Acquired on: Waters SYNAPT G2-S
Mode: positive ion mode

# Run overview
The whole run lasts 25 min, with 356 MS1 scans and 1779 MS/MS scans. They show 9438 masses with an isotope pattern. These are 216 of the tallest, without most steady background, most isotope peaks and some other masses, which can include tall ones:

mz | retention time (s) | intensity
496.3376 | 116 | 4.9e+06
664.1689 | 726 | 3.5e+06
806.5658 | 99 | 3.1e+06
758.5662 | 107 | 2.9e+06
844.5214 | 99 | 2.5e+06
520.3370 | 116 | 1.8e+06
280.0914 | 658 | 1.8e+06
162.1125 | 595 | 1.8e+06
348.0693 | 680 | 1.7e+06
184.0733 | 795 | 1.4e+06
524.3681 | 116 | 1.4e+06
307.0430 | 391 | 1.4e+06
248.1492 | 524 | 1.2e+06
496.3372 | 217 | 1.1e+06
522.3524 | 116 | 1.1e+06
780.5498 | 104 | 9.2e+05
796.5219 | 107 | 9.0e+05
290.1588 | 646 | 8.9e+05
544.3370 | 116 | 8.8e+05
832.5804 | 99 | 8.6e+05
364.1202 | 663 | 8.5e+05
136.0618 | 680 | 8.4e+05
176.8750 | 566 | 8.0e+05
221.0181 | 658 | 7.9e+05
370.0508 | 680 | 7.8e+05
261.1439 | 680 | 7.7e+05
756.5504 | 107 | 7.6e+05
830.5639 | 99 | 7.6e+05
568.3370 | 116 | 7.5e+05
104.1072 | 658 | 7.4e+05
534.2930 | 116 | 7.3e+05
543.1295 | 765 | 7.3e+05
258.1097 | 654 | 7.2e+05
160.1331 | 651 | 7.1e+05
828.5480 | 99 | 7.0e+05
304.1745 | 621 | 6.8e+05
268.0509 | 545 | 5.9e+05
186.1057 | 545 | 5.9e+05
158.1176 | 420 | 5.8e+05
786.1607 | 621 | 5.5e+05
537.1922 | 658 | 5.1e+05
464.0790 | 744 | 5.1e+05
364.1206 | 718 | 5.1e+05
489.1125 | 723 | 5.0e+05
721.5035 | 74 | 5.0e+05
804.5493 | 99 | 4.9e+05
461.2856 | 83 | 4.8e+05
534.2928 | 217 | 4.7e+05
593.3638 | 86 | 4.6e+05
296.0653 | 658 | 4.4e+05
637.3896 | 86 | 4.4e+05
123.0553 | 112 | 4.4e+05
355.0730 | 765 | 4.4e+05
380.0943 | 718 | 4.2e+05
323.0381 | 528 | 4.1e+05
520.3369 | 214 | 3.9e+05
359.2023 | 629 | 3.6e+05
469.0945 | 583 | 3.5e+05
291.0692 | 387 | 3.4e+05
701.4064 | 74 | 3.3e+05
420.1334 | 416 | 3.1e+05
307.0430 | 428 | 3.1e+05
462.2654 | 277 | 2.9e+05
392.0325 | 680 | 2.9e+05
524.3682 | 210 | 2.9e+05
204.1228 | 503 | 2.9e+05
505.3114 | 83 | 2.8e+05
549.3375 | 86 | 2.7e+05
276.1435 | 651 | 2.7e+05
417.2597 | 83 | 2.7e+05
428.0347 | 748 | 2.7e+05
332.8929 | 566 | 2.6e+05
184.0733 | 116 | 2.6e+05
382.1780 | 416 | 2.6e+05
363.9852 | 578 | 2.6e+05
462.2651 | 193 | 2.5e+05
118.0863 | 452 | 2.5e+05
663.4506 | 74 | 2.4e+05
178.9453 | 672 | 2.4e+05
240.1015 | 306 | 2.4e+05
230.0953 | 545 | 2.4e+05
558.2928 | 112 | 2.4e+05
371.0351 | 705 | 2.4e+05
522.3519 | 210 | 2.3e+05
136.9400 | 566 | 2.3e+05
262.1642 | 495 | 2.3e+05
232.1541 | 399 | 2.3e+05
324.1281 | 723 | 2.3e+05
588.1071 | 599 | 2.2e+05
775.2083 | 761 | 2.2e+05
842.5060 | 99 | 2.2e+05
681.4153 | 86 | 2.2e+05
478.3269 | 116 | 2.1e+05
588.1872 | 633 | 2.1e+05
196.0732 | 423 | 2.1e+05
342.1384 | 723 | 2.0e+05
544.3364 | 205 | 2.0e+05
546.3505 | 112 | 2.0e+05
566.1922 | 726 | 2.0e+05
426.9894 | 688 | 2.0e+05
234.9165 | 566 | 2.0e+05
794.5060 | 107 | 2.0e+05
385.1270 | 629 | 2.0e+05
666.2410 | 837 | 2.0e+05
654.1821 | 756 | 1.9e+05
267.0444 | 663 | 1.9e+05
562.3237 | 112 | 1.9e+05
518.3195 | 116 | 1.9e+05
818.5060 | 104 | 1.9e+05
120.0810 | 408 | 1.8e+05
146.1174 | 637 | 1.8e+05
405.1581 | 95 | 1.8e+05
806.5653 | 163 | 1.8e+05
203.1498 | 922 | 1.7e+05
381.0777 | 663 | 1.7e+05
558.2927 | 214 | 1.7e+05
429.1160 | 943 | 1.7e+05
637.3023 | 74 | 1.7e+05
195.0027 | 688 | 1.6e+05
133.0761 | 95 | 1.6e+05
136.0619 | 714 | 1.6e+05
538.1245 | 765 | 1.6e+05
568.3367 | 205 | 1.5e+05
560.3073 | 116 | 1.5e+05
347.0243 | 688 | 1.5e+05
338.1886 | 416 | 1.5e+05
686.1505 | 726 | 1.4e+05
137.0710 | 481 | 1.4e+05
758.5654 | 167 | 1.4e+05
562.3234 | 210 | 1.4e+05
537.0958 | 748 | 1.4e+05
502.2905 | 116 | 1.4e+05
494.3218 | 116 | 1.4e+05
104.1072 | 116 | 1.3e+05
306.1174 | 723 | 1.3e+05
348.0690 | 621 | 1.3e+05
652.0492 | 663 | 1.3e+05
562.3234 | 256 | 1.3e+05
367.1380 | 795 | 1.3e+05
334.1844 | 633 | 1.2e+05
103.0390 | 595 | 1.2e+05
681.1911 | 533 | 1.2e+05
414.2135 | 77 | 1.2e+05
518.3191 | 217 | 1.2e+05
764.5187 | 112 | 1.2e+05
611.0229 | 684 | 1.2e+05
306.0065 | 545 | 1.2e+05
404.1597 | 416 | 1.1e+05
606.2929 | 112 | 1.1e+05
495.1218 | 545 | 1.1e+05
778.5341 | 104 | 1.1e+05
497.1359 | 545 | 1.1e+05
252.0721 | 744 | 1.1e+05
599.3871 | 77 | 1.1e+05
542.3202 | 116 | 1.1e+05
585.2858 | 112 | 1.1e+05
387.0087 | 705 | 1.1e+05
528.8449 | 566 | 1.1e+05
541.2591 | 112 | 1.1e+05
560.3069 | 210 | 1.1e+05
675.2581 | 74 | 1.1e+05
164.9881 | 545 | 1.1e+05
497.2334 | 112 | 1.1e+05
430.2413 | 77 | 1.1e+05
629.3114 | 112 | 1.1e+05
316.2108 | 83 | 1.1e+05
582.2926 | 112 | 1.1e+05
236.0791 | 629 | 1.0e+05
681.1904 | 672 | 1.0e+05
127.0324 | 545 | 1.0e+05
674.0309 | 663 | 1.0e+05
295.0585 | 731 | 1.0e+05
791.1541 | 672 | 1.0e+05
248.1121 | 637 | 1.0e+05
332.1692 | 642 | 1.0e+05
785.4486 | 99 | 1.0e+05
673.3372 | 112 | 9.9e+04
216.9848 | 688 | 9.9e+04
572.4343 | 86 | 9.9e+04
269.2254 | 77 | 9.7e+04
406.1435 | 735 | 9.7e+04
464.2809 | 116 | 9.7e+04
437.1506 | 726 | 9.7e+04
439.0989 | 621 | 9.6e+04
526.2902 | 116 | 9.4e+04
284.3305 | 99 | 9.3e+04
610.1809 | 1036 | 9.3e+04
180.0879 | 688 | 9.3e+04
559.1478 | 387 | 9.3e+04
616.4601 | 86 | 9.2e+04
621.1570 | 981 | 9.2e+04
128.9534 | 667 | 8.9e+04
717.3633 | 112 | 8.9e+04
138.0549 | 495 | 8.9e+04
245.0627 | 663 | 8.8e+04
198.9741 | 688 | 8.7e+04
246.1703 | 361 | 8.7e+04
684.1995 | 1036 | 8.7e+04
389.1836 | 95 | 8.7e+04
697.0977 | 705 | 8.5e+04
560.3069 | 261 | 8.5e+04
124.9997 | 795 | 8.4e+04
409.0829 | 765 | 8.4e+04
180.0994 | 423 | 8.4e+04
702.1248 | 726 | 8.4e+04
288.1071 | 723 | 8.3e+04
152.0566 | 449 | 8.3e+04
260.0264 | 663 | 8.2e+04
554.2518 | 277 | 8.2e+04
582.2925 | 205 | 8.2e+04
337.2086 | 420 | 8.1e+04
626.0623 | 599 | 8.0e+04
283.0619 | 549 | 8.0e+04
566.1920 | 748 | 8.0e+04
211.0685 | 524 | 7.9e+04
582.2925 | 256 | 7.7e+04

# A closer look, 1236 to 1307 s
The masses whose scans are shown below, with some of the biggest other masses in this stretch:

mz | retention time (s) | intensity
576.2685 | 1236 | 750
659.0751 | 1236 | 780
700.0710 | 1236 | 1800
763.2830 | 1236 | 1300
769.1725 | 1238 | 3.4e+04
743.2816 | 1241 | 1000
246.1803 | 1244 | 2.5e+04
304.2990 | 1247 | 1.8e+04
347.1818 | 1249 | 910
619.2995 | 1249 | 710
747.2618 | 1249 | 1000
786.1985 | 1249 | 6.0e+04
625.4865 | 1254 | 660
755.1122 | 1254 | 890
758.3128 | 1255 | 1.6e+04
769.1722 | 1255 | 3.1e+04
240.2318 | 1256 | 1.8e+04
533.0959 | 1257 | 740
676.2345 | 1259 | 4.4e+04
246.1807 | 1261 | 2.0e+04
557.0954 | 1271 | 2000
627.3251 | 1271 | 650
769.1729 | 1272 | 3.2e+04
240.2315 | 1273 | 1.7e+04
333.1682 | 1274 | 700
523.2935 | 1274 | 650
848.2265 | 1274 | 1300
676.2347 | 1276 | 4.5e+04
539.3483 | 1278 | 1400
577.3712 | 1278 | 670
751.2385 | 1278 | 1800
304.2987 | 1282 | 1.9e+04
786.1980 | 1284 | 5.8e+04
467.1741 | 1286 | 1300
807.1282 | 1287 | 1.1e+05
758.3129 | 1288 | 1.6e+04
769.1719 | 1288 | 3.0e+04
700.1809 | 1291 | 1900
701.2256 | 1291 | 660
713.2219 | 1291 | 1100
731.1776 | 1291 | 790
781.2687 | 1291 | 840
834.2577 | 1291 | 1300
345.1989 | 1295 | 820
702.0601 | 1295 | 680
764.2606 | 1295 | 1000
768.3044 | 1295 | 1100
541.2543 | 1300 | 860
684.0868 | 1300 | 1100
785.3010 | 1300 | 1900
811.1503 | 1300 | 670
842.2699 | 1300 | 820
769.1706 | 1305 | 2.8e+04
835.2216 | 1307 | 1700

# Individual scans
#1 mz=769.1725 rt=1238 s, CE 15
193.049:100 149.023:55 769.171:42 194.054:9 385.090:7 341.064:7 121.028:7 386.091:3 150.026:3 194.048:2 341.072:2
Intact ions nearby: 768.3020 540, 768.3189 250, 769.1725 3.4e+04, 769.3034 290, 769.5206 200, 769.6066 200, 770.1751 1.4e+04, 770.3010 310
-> Tentatively O=C1OCCOC(=O)c2ccc(cc2)C(=O)OCCOC(=O)c2ccc(cc2)C(=O)OCCOC(=O)c2ccc(cc2)C(=O)OCCOC(=O)c2ccc1cc2 (C40H32O16, [M+H]+). (p = 0.54).
Ranked candidates for C40H32O16 [M+H]+: O=C1OCCOC(=O)c2ccc(cc2)C(=O)OCCOC(=O)c2ccc(cc2)C(=O)OCCOC(=O)c2ccc(cc2)C(=O)OCCOC(=O)c2ccc1cc2 54% | not listed 46%
Fragment ions: 341.064 C18H13O7+ | 769.171 C40H33O16+ (precursor)

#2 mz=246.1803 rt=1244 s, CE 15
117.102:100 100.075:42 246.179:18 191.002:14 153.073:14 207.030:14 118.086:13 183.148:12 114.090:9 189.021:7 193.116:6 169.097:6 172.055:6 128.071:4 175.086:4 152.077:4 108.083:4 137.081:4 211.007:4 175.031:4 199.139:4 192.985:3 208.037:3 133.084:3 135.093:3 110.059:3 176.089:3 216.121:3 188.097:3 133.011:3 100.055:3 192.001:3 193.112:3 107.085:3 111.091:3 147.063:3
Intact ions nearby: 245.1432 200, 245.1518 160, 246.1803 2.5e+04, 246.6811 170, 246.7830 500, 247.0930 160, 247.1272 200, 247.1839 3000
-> Best ion formula, uncertain: C11H24N3O3+. (p = 0.53).
Fragment ions: 100.075 C5H10NO+ | 117.102 C5H13N2O+ | 118.086 C5H12NO2+ | 128.071 C6H10NO2+ | 169.097 C8H13N2O2+ | 183.148 C10H19N2O+ | 246.179 C11H24N3O3+ (precursor)

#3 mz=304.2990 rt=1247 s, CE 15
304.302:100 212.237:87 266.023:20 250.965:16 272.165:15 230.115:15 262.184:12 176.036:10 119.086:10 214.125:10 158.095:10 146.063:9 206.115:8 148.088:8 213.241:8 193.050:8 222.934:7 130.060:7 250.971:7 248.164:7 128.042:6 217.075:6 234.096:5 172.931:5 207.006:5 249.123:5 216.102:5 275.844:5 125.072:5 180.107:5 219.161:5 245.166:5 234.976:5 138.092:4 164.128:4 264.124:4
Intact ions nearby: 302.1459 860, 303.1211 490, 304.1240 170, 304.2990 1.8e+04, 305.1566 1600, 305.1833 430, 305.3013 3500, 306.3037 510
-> Tentatively Benzododecinium, CCCCCCCCCCCC[N+](C)(C)Cc1ccccc1 or a related isomer (C21H38N, [M]+).

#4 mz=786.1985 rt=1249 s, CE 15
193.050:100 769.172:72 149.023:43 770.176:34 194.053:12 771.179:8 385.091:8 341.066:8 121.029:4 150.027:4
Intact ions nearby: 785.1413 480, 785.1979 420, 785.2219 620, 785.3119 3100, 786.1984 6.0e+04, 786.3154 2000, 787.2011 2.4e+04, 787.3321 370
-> Tentatively O=C1OCCOC(=O)c2ccc(cc2)C(=O)OCCOC(=O)c2ccc(cc2)C(=O)OCCOC(=O)c2ccc(cc2)C(=O)OCCOC(=O)c2ccc1cc2 (C40H32O16, [M+NH4]+). (p = 0.53).
Ranked candidates for C40H32O16 [M+NH4]+: O=C1OCCOC(=O)c2ccc(cc2)C(=O)OCCOC(=O)c2ccc(cc2)C(=O)OCCOC(=O)c2ccc(cc2)C(=O)OCCOC(=O)c2ccc1cc2 53% | not listed 47%
Fragment ions: 341.066 C18H13O7+ | 385.091 C20H17O8+

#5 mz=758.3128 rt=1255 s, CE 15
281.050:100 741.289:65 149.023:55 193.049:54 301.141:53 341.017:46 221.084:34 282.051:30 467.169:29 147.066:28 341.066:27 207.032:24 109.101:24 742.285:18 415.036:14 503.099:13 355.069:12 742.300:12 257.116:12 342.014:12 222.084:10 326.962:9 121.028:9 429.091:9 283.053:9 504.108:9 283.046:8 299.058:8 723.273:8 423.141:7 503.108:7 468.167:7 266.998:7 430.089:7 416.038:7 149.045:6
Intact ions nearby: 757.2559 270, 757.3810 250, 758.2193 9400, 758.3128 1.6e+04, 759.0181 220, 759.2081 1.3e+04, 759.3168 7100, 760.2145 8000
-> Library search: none. Formula: undetermined. Losses from the precursor: NH3 to 741.289. Low-mass fragments fit 149.045 C5H9O5+, 109.101 C8H13+.

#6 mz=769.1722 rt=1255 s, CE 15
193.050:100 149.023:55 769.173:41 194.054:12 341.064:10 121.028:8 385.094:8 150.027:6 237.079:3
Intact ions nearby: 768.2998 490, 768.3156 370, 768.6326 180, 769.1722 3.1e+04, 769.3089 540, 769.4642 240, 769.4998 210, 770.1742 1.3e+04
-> Tentatively O=C1OCCOC(=O)c2ccc(cc2)C(=O)OCCOC(=O)c2ccc(cc2)C(=O)OCCOC(=O)c2ccc(cc2)C(=O)OCCOC(=O)c2ccc1cc2 (C40H32O16, [M+H]+). (p = 0.54).
Ranked candidates for C40H32O16 [M+H]+: O=C1OCCOC(=O)c2ccc(cc2)C(=O)OCCOC(=O)c2ccc(cc2)C(=O)OCCOC(=O)c2ccc(cc2)C(=O)OCCOC(=O)c2ccc1cc2 54% | not listed 46%

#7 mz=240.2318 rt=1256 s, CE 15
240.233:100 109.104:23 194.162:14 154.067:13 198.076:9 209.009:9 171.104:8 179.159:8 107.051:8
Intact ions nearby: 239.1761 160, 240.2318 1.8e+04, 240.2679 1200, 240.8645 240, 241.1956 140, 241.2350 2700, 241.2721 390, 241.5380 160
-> Composition C15H30NO+; not identified further. A better scan would help confirm this.

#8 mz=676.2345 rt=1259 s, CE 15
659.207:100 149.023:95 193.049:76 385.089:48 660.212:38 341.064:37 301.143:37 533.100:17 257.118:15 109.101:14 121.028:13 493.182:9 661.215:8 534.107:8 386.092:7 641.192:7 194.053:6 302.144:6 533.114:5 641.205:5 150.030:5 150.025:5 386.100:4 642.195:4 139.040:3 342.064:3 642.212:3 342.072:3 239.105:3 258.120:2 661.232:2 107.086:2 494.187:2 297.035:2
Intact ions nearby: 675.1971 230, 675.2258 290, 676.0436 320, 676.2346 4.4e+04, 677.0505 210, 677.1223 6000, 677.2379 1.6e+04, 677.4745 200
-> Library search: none. Formula: undetermined. Low-mass fragments fit 150.030 C6H4N3O2+, 109.101 C8H13+.

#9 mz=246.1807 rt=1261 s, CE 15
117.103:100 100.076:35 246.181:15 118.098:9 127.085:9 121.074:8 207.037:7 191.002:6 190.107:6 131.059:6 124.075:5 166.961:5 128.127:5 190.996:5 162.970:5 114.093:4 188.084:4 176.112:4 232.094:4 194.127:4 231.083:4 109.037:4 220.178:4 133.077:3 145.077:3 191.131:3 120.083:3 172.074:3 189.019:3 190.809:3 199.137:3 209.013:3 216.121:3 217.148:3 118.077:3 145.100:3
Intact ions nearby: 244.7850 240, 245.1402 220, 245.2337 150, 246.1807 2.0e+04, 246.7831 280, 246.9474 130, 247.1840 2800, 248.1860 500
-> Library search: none. Formula: undetermined. Low-mass fragments fit 117.103 C5H13N2O+, 100.076 C5H10NO+.

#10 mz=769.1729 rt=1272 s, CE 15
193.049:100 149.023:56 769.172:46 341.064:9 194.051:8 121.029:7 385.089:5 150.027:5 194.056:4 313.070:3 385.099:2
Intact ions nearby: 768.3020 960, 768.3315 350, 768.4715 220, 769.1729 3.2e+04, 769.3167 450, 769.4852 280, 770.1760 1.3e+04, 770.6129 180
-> Tentatively O=C1OCCOC(=O)c2ccc(cc2)C(=O)OCCOC(=O)c2ccc(cc2)C(=O)OCCOC(=O)c2ccc(cc2)C(=O)OCCOC(=O)c2ccc1cc2 (C40H32O16, [M+H]+). (p = 0.54).
Ranked candidates for C40H32O16 [M+H]+: O=C1OCCOC(=O)c2ccc(cc2)C(=O)OCCOC(=O)c2ccc(cc2)C(=O)OCCOC(=O)c2ccc(cc2)C(=O)OCCOC(=O)c2ccc1cc2 54% | not listed 46%

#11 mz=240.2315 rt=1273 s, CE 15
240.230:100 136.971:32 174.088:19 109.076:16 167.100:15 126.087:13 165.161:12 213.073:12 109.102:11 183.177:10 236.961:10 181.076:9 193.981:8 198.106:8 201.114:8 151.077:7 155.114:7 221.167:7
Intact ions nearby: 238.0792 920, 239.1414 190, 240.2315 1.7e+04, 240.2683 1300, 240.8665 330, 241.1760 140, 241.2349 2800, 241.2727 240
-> Best ion formula, uncertain: C15H30NO+. A better scan would help confirm this.

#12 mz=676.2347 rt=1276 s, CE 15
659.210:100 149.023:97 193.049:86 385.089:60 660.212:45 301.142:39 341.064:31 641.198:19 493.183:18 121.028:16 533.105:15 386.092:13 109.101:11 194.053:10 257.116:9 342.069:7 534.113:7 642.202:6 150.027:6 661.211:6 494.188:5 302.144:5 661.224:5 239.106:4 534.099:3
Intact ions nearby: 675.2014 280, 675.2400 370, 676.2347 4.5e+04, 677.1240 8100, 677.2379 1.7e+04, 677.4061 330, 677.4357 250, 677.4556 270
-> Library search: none. Formula candidates: C31H38N3O14+ 0.10. Losses from the precursor: NH3 to 659.210. Low-mass fragments fit 109.101 C8H13+.

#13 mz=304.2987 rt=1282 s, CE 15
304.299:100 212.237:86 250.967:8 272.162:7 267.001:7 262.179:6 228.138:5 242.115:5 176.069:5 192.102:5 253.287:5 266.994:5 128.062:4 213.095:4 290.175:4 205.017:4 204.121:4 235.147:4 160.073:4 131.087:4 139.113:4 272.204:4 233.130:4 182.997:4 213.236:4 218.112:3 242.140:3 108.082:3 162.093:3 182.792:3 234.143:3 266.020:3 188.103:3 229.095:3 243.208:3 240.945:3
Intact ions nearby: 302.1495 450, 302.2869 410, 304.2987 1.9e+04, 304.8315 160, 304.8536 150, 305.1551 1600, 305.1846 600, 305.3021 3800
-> Composition C21H38N+; not identified further. (p = 0.95).
Fragment ions: 212.237 C14H30N+ | 304.299 C21H38N+ (precursor)

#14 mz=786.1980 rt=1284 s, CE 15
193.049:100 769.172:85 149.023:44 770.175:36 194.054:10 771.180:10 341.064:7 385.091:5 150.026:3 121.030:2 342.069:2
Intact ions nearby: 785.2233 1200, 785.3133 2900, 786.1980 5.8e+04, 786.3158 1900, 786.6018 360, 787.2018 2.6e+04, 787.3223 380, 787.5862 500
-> Best ion formula, uncertain: C40H36NO16+. (p = 0.84).
Fragment ions: 341.064 C18H13O7+ | 385.091 C20H17O8+

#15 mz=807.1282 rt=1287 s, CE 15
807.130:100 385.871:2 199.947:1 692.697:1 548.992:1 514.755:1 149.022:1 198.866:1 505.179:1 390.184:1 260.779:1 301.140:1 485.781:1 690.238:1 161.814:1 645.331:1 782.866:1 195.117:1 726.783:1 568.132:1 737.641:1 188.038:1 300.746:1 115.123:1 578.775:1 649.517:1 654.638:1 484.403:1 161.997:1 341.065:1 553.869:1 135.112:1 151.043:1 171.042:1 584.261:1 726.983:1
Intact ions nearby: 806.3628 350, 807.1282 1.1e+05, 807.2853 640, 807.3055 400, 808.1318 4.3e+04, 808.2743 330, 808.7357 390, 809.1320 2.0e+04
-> Best ion formula, uncertain: C40H32KO16+. Another ion of the same compound would help confirm this.

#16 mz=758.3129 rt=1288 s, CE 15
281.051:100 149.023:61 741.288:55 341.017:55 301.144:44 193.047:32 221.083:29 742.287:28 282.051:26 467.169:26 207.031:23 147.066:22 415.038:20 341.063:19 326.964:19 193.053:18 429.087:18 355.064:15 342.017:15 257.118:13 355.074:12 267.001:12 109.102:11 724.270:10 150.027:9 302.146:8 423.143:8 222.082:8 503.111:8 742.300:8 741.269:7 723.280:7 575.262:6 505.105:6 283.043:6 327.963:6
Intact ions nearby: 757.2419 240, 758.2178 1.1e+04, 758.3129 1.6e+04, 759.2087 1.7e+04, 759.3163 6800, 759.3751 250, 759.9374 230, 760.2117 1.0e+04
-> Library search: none. Formula: undetermined. Losses from the precursor: NH3 to 741.288. Low-mass fragments fit 109.102 C8H13+.

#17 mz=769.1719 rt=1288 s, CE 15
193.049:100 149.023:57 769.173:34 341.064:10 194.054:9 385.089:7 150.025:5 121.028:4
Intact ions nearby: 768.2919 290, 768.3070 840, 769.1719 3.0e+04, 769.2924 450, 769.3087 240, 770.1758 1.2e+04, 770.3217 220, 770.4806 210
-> Tentatively O=C1OCCOC(=O)c2ccc(cc2)C(=O)OCCOC(=O)c2ccc(cc2)C(=O)OCCOC(=O)c2ccc(cc2)C(=O)OCCOC(=O)c2ccc1cc2 (C40H32O16, [M+H]+). (p = 0.54).
Ranked candidates for C40H32O16 [M+H]+: O=C1OCCOC(=O)c2ccc(cc2)C(=O)OCCOC(=O)c2ccc(cc2)C(=O)OCCOC(=O)c2ccc(cc2)C(=O)OCCOC(=O)c2ccc1cc2 54% | not listed 46%

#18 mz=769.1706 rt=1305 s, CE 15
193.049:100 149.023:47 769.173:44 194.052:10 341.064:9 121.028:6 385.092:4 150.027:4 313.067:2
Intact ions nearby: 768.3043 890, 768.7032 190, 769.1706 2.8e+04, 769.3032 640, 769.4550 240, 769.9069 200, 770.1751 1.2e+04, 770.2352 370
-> Tentatively O=C1OCCOC(=O)c2ccc(cc2)C(=O)OCCOC(=O)c2ccc(cc2)C(=O)OCCOC(=O)c2ccc(cc2)C(=O)OCCOC(=O)c2ccc1cc2 (C40H32O16, [M+H]+). (p = 0.54).
Ranked candidates for C40H32O16 [M+H]+: O=C1OCCOC(=O)c2ccc(cc2)C(=O)OCCOC(=O)c2ccc(cc2)C(=O)OCCOC(=O)c2ccc(cc2)C(=O)OCCOC(=O)c2ccc1cc2 54% | not listed 46%
Fragment ions: 341.064 C18H13O7+ | 385.092 C20H17O8+ | 769.173 C40H33O16+ (precursor)

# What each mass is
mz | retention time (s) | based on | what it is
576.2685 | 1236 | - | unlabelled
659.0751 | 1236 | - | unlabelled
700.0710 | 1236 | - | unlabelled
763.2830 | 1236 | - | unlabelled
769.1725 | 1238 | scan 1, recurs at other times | tentatively O=C1OCCOC(=O)c2ccc(cc2)C(=O)OCCOC(=O)c2ccc(cc2)C(=O)OCCOC(=O)c2ccc(cc2)C(=O)OCCOC(=O)c2ccc1cc2, C40H32O16 [M+H]+, usually a lab contaminant (perhaps background, or a peak's tail)
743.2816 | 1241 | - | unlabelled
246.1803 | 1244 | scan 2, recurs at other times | tentatively C11H24N3O3+ (perhaps background, or a peak's tail)
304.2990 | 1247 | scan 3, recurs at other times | tentatively Benzododecinium or an isomer, C21H38N [M]+, usually a lab contaminant (perhaps background, or a peak's tail)
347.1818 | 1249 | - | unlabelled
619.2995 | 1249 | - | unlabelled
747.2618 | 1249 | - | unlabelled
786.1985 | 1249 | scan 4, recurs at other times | tentatively O=C1OCCOC(=O)c2ccc(cc2)C(=O)OCCOC(=O)c2ccc(cc2)C(=O)OCCOC(=O)c2ccc(cc2)C(=O)OCCOC(=O)c2ccc1cc2, C40H32O16 [M+NH4]+, usually a lab contaminant (perhaps background, or a peak's tail)
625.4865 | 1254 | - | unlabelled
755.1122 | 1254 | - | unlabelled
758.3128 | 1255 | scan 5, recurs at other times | unlabelled (perhaps background, or a peak's tail)
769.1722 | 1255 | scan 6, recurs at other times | tentatively O=C1OCCOC(=O)c2ccc(cc2)C(=O)OCCOC(=O)c2ccc(cc2)C(=O)OCCOC(=O)c2ccc(cc2)C(=O)OCCOC(=O)c2ccc1cc2, C40H32O16 [M+H]+, usually a lab contaminant (perhaps background, or a peak's tail)
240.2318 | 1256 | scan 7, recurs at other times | probably C15H30NO+ (perhaps background, or a peak's tail)
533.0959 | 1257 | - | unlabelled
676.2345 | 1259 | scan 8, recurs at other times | unlabelled (perhaps background, or a peak's tail)
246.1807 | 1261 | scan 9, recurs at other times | unlabelled (perhaps background, or a peak's tail)
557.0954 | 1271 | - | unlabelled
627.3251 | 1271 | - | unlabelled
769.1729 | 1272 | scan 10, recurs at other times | tentatively O=C1OCCOC(=O)c2ccc(cc2)C(=O)OCCOC(=O)c2ccc(cc2)C(=O)OCCOC(=O)c2ccc(cc2)C(=O)OCCOC(=O)c2ccc1cc2, C40H32O16 [M+H]+, usually a lab contaminant (perhaps background, or a peak's tail)
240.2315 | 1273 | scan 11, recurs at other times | tentatively C15H30NO+ (perhaps background, or a peak's tail)
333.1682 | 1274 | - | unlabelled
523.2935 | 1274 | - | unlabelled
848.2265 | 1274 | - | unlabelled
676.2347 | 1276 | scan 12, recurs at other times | unlabelled (perhaps background, or a peak's tail)
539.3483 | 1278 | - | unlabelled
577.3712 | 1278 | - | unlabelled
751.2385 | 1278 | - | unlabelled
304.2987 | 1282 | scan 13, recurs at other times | C21H38N+ (perhaps background, or a peak's tail)
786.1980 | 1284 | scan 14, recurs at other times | tentatively C40H36NO16+ (perhaps background, or a peak's tail)
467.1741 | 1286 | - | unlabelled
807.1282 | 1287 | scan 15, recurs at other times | tentatively C40H32KO16+ (perhaps background, or a peak's tail)
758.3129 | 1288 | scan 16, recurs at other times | unlabelled (perhaps background, or a peak's tail)
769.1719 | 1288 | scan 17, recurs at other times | tentatively O=C1OCCOC(=O)c2ccc(cc2)C(=O)OCCOC(=O)c2ccc(cc2)C(=O)OCCOC(=O)c2ccc(cc2)C(=O)OCCOC(=O)c2ccc1cc2, C40H32O16 [M+H]+, usually a lab contaminant (perhaps background, or a peak's tail)
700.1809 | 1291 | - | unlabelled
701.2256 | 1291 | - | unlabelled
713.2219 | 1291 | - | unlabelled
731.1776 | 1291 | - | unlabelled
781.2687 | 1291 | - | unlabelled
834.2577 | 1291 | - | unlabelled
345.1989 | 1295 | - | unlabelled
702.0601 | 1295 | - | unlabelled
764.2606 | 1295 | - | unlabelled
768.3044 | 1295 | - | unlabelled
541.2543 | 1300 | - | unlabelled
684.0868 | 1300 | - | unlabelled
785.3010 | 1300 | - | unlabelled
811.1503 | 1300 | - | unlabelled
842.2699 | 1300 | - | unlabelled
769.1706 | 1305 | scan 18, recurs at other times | tentatively O=C1OCCOC(=O)c2ccc(cc2)C(=O)OCCOC(=O)c2ccc(cc2)C(=O)OCCOC(=O)c2ccc(cc2)C(=O)OCCOC(=O)c2ccc1cc2, C40H32O16 [M+H]+, usually a lab contaminant (perhaps background, or a peak's tail)
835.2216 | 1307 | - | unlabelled